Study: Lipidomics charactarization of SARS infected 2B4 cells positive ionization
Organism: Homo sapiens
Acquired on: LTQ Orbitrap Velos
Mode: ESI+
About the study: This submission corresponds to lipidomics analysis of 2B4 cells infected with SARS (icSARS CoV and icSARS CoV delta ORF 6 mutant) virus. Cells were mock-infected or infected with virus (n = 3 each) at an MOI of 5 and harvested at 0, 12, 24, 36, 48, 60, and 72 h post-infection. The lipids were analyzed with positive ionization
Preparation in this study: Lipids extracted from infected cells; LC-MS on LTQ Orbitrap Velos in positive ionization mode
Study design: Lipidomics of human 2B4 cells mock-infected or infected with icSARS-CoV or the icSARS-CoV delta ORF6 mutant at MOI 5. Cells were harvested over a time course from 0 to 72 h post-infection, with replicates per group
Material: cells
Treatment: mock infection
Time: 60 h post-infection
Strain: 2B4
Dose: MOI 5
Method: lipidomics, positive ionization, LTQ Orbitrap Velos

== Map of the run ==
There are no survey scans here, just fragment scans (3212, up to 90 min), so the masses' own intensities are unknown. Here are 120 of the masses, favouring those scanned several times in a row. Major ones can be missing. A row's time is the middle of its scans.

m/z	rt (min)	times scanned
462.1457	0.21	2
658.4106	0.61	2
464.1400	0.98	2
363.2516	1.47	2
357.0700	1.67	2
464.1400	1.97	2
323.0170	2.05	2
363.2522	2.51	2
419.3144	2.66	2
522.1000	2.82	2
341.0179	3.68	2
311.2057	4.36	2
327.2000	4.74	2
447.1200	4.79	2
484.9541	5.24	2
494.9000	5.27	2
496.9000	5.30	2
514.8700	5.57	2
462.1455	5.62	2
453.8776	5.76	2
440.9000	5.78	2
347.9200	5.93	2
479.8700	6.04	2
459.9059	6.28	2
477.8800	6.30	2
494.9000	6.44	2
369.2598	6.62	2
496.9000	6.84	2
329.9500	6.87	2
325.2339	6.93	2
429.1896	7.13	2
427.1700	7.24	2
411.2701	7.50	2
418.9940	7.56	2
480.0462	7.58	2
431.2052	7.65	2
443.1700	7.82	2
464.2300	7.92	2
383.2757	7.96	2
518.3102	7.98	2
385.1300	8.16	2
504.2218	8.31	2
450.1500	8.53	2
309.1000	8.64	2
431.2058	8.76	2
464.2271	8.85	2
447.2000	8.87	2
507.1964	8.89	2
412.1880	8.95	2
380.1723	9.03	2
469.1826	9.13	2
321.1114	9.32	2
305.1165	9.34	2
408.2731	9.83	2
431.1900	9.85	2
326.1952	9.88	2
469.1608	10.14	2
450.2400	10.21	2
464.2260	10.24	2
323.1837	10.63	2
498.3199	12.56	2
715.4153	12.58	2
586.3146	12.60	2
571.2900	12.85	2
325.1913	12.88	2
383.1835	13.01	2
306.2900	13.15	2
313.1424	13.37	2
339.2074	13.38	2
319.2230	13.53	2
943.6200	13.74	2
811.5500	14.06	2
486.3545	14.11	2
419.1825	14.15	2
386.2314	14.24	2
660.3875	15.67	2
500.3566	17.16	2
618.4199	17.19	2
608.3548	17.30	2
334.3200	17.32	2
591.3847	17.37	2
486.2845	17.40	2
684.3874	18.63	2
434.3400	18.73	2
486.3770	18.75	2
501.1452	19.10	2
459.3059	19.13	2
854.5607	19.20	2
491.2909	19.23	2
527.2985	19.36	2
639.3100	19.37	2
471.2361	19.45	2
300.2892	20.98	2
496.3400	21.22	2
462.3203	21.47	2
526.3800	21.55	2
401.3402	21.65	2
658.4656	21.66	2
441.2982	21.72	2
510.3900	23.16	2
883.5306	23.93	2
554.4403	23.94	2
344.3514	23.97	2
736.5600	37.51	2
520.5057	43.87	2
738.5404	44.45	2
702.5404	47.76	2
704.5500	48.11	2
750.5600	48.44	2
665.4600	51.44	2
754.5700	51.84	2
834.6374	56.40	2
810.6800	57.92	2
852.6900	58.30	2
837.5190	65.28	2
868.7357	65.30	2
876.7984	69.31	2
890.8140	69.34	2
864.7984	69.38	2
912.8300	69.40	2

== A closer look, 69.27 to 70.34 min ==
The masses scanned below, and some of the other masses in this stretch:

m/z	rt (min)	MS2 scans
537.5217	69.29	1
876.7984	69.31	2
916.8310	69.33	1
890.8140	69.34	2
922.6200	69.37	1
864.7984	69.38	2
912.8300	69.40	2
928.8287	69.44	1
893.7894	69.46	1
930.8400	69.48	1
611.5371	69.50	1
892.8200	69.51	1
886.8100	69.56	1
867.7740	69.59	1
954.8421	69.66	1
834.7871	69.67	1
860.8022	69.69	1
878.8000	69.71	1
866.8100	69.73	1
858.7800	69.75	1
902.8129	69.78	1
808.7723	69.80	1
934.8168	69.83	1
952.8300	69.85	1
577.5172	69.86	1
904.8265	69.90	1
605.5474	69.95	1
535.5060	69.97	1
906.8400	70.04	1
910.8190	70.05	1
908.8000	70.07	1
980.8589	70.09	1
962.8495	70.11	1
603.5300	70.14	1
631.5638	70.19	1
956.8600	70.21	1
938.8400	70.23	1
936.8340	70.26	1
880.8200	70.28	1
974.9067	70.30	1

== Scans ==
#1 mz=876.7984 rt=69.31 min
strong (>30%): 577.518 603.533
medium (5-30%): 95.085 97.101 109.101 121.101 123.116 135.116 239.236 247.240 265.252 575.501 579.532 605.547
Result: Lipid: TG 52:2 (C55H102O6, [M+NH4]+). Only the total of carbons and double bonds is known.
Assigned peaks: 95.085 = C7H11+; 97.101 = C7H13+; 109.101 = C8H13+; 121.101 = C9H13+; 123.116 = C9H15+; 135.116 = C10H15+; 239.236 = C16H31O+; 247.240 = C18H31+; 265.252 = C18H33O+; 575.501 = C37H67O4+; 577.518 = C37H69O4+; 579.532 = C37H71O4+; 603.533 = C39H71O4+; 605.547 = C39H73O4+

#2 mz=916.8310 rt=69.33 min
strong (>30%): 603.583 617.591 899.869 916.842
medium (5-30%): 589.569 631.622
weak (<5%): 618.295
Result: C58H110NO6+; most likely C58H106O6 as [M+NH4]+. No structure assigned. Likely class: Glycerolipids. A better scan would help confirm this.
Assigned peaks: 617.591 = C41H77O3+; 916.842 = C58H110NO6+ precursor

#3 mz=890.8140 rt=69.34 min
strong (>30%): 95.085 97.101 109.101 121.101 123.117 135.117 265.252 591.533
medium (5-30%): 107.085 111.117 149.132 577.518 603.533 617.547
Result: [M+NH4]+ of TG 53:2, C56H104O6 (rule-based lipid annotation).
Assigned peaks: 95.085 = C7H11+; 97.101 = C7H13+; 107.085 = C8H11+; 109.101 = C8H13+; 111.117 = C8H15+; 121.101 = C9H13+; 123.117 = C9H15+; 135.117 = C10H15+; 149.132 = C11H17+; 265.252 = C18H33O+; 577.518 = C37H69O4+; 591.533 = C38H71O4+; 603.533 = C39H71O4+; 617.547 = C40H73O4+

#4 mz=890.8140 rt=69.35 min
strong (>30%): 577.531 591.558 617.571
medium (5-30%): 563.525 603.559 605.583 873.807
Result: The ion is C56H108NO6+. A better scan would help confirm this.
Assigned peaks: 603.559 = C36H75O6+; 605.583 = C40H77O3+; 617.571 = C37H77O6+

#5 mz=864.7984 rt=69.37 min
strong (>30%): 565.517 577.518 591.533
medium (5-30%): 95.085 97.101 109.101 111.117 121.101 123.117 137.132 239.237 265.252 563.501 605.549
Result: triacylglycerol; TG 51:1; C54H102O6; [M+NH4]+. Sum composition; the individual chains are not resolved.
Assigned peaks: 95.085 = C7H11+; 97.101 = C7H13+; 109.101 = C8H13+; 111.117 = C8H15+; 121.101 = C9H13+; 123.117 = C9H15+; 137.132 = C10H17+; 239.237 = C16H31O+; 265.252 = C18H33O+; 563.501 = C36H67O4+; 565.517 = C36H69O4+; 577.518 = C37H69O4+; 591.533 = C38H71O4+; 605.549 = C39H73O4+

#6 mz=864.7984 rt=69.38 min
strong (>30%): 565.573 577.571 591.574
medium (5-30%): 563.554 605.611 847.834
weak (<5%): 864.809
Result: Best ion formula, uncertain: C54H106NO6+.
Assigned peaks: 591.574 = C39H75O3+; 864.809 = C54H106NO6+ precursor

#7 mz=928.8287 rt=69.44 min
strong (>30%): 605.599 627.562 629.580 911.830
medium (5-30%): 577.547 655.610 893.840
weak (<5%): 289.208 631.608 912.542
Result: The ion is C59H110NO6+. A better scan would help confirm this.
Assigned peaks: 605.599 = C44H77+; 627.562 = C38H75O6+; 629.580 = C42H77O3+; 631.608 = C42H79O3+

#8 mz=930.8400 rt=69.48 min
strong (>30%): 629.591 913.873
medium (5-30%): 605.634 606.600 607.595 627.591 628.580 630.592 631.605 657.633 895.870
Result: Best ion formula, uncertain: C59H110NO6+. What was isolated is the M+2 isotope of that ion.

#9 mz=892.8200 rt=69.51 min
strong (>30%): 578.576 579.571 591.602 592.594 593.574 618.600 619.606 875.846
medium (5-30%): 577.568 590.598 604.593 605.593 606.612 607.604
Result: Best ion formula, uncertain: C56H110NO6+. A better scan would help confirm this.
Assigned peaks: 579.571 = C38H75O3+; 591.602 = C40H79O2+; 605.593 = C40H77O3+; 606.612 = C40H80NO2+; 607.604 = C40H79O3+; 619.606 = C41H79O3+

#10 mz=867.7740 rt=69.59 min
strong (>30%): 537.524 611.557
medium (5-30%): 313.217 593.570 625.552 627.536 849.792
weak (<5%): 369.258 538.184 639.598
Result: Best ion formula, uncertain: C57H103O5+. A better scan would help confirm this.
Assigned peaks: 313.217 = C21H29O2+; 369.258 = C28H33+; 537.524 = C35H69O3+; 593.570 = C42H73O+; 611.557 = C38H75O5+; 625.552 = C42H73O3+; 627.536 = C41H71O4+; 639.598 = C40H79O5+

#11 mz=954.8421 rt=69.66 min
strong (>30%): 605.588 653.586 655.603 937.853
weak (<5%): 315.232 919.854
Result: Best ion formula, uncertain: C61H112NO6+. A better scan would help confirm this.
Assigned peaks: 315.232 = C21H31O2+; 605.588 = C40H77O3+; 653.586 = C44H77O3+; 655.603 = C44H79O3+

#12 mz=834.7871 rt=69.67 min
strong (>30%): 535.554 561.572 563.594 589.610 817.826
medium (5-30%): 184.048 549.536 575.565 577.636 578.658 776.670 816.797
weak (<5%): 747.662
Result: Best ion formula, uncertain: C53H104NO5+. A better scan would help confirm this.

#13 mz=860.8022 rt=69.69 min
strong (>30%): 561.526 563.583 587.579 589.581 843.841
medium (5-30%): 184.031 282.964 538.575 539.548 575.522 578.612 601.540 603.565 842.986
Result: Best ion formula, uncertain: C55H106NO5+.
Assigned peaks: 539.548 = C39H71+; 561.526 = C37H69O3+; 587.579 = C40H75O2+; 603.565 = C40H75O3+

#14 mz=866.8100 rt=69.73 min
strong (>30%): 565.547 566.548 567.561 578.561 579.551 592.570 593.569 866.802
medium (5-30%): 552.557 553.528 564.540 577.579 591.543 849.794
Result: Best ion formula, uncertain: C54H108NO6+.
Assigned peaks: 564.540 = C36H70NO3+; 566.548 = C36H72NO3+; 592.570 = C38H74NO3+; 849.794 = C54H105O6+ loss of NH3

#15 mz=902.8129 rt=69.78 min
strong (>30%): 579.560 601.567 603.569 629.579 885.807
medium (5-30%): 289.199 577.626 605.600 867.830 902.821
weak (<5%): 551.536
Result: The ion is C57H108NO6+.
Assigned peaks: 289.199 = C15H29O5+; 551.536 = C36H71O3+; 577.626 = C40H81O+; 603.569 = C40H75O3+; 629.579 = C42H77O3+; 902.821 = C57H108NO6+ precursor

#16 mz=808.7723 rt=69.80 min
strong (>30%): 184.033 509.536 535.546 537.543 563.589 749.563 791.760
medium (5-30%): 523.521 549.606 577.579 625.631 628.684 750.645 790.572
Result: Best ion formula, uncertain: C51H102NO5+.

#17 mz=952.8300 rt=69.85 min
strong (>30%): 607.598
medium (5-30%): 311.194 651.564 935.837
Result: The ion is C61H110NO6+. Likely class: Glycerolipids. A better scan would help confirm this.
Assigned peaks: 607.598 = C40H79O3+; 651.564 = C44H75O3+

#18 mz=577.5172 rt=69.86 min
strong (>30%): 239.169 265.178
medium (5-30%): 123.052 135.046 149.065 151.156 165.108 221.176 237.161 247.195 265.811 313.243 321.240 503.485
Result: C37H69O4+; most likely C37H70O5 as [M+H-H2O]+. No structure assigned. A better scan would help confirm this.
Assigned peaks: 221.176 = C11H25O4+; 237.161 = C18H21+; 265.178 = C16H25O3+; 321.240 = C20H33O3+; 503.485 = C34H63O2+ loss of C3H6O2

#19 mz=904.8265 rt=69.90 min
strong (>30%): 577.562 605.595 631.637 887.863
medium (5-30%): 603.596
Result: Best ion formula, uncertain: C57H110NO6+.

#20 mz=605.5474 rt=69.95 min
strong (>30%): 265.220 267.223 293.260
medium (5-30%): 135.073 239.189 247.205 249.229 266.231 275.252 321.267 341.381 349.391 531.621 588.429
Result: The ion is C39H73O4+. A better scan would help confirm this.

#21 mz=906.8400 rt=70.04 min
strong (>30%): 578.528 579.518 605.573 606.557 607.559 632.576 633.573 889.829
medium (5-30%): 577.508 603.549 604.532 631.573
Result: Best ion formula, uncertain: C57H112NO6+. A better scan would help confirm this.
Assigned peaks: 603.549 = C36H75O6+; 607.559 = C39H75O4+; 632.576 = C37H78NO6+; 889.829 = C57H109O6+ loss of NH3

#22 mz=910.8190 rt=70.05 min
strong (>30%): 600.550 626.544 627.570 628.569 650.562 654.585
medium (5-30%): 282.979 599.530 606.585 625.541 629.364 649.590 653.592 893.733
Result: Best ion formula, uncertain: C59H108NO5+. A better scan would help confirm this.
Assigned peaks: 600.550 = C36H74NO5+; 606.585 = C39H76NO3+; 626.544 = C41H72NO3+; 627.570 = C42H75O3+; 628.569 = C41H74NO3+; 649.590 = C45H77O2+; 654.585 = C43H76NO3+

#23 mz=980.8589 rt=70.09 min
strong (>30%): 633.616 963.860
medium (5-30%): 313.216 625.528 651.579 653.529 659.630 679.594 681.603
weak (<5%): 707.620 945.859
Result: Best ion formula, uncertain: C63H114NO6+. A better scan would help confirm this.
Assigned peaks: 313.216 = C21H29O2+; 633.616 = C42H81O3+; 659.630 = C44H83O3+; 679.594 = C46H79O3+; 681.603 = C42H81O6+; 707.620 = C44H83O6+

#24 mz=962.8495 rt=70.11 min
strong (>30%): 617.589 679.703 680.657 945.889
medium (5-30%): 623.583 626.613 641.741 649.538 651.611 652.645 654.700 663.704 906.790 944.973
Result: Best ion formula, uncertain: C63H112NO5+. Another ion of the same compound would help confirm this.
Assigned peaks: 617.589 = C41H77O3+; 626.613 = C39H80NO4+; 651.611 = C45H79O2+; 652.645 = C45H82NO+; 663.704 = C45H91O2+; 679.703 = C49H91+; 680.657 = C43H86NO4+; 906.790 = C59H104NO5+ loss of C4H8

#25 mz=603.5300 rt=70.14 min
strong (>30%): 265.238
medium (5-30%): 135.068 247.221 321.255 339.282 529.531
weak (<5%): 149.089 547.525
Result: Best ion formula, uncertain: C39H71O4+. A better scan would help confirm this. Much of the strong signal is not assigned to this ion.

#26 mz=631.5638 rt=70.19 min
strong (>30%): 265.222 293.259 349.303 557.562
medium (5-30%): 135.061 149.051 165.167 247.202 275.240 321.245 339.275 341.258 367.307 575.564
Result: The ion is C41H75O4+. A better scan would help confirm this. Much of the strong signal is not assigned to this ion.

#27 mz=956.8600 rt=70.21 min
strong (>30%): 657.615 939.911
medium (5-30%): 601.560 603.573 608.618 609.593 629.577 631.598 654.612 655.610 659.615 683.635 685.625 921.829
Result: Best ion formula, uncertain: C61H114NO6+.
Assigned peaks: 601.560 = C40H73O3+; 603.573 = C40H75O3+; 608.618 = C43H78N+; 609.593 = C43H77O+; 629.577 = C38H77O6+; 631.598 = C42H79O3+; 654.612 = C44H80NO2+; 657.615 = C44H81O3+; 659.615 = C40H83O6+; 683.635 = C46H83O3+; 685.625 = C42H85O6+; 921.829 = C61H109O5+ loss of H2O + NH3

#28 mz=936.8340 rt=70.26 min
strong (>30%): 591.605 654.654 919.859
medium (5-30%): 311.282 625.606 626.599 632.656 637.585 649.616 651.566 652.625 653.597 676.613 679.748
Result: Best ion formula, uncertain: C61H110NO5+. A better scan would help confirm this.
Assigned peaks: 591.605 = C40H79O2+; 625.606 = C40H81O4+; 637.585 = C44H77O2+; 649.616 = C42H81O4+; 651.566 = C44H75O3+; 652.625 = C41H82NO4+; 654.654 = C45H84NO+

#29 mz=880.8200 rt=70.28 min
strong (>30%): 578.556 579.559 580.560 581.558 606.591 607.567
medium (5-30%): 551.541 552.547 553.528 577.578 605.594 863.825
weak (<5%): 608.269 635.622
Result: Best ion formula, uncertain: C55H108NO6+. What was isolated is the M+2 isotope of that ion.

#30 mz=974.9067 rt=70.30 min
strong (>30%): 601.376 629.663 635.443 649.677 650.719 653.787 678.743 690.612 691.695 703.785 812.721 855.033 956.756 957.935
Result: Best ion formula, uncertain: C62H120NO6+.

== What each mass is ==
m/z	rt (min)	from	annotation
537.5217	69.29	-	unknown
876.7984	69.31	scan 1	TG 52:2, C55H102O6 [M+NH4]+
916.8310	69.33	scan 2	probably C58H106O6 [M+NH4]+
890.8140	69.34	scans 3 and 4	TG 53:2, C56H104O6 [M+NH4]+
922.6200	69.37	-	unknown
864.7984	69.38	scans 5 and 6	TG 51:1, C54H102O6 [M+NH4]+
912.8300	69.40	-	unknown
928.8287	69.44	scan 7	probably C59H110NO6+
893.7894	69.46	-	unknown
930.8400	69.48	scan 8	perhaps an isotope peak of C59H110NO6+
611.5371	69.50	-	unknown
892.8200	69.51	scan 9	tentatively C56H110NO6+
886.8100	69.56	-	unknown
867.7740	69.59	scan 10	tentatively C57H103O5+
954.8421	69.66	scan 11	tentatively C61H112NO6+
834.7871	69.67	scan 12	tentatively C53H104NO5+
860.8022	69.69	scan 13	tentatively C55H106NO5+
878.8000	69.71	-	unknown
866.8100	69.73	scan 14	tentatively C54H108NO6+
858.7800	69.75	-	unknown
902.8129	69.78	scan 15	C57H108NO6+
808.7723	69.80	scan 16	tentatively C51H102NO5+
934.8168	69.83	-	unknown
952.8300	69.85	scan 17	probably C61H110NO6+
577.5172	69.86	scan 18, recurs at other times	probably C37H70O5 [M+H-H2O]+ (perhaps background, or a peak's tail)
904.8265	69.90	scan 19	tentatively C57H110NO6+
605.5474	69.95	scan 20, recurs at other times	probably C39H73O4+ (perhaps background, or a peak's tail)
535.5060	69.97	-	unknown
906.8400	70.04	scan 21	tentatively C57H112NO6+
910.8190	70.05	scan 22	tentatively C59H108NO5+
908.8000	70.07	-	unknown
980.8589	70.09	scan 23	tentatively C63H114NO6+
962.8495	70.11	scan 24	tentatively C63H112NO5+
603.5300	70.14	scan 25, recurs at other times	tentatively C39H71O4+ (the spectrum may be mixed) (perhaps background, or a peak's tail)
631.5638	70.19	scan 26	probably C41H75O4+ (the spectrum may be mixed)
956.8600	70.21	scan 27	tentatively C61H114NO6+
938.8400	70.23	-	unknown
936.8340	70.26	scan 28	tentatively C61H110NO5+
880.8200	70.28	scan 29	perhaps an isotope peak of C55H108NO6+
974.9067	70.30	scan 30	tentatively C62H120NO6+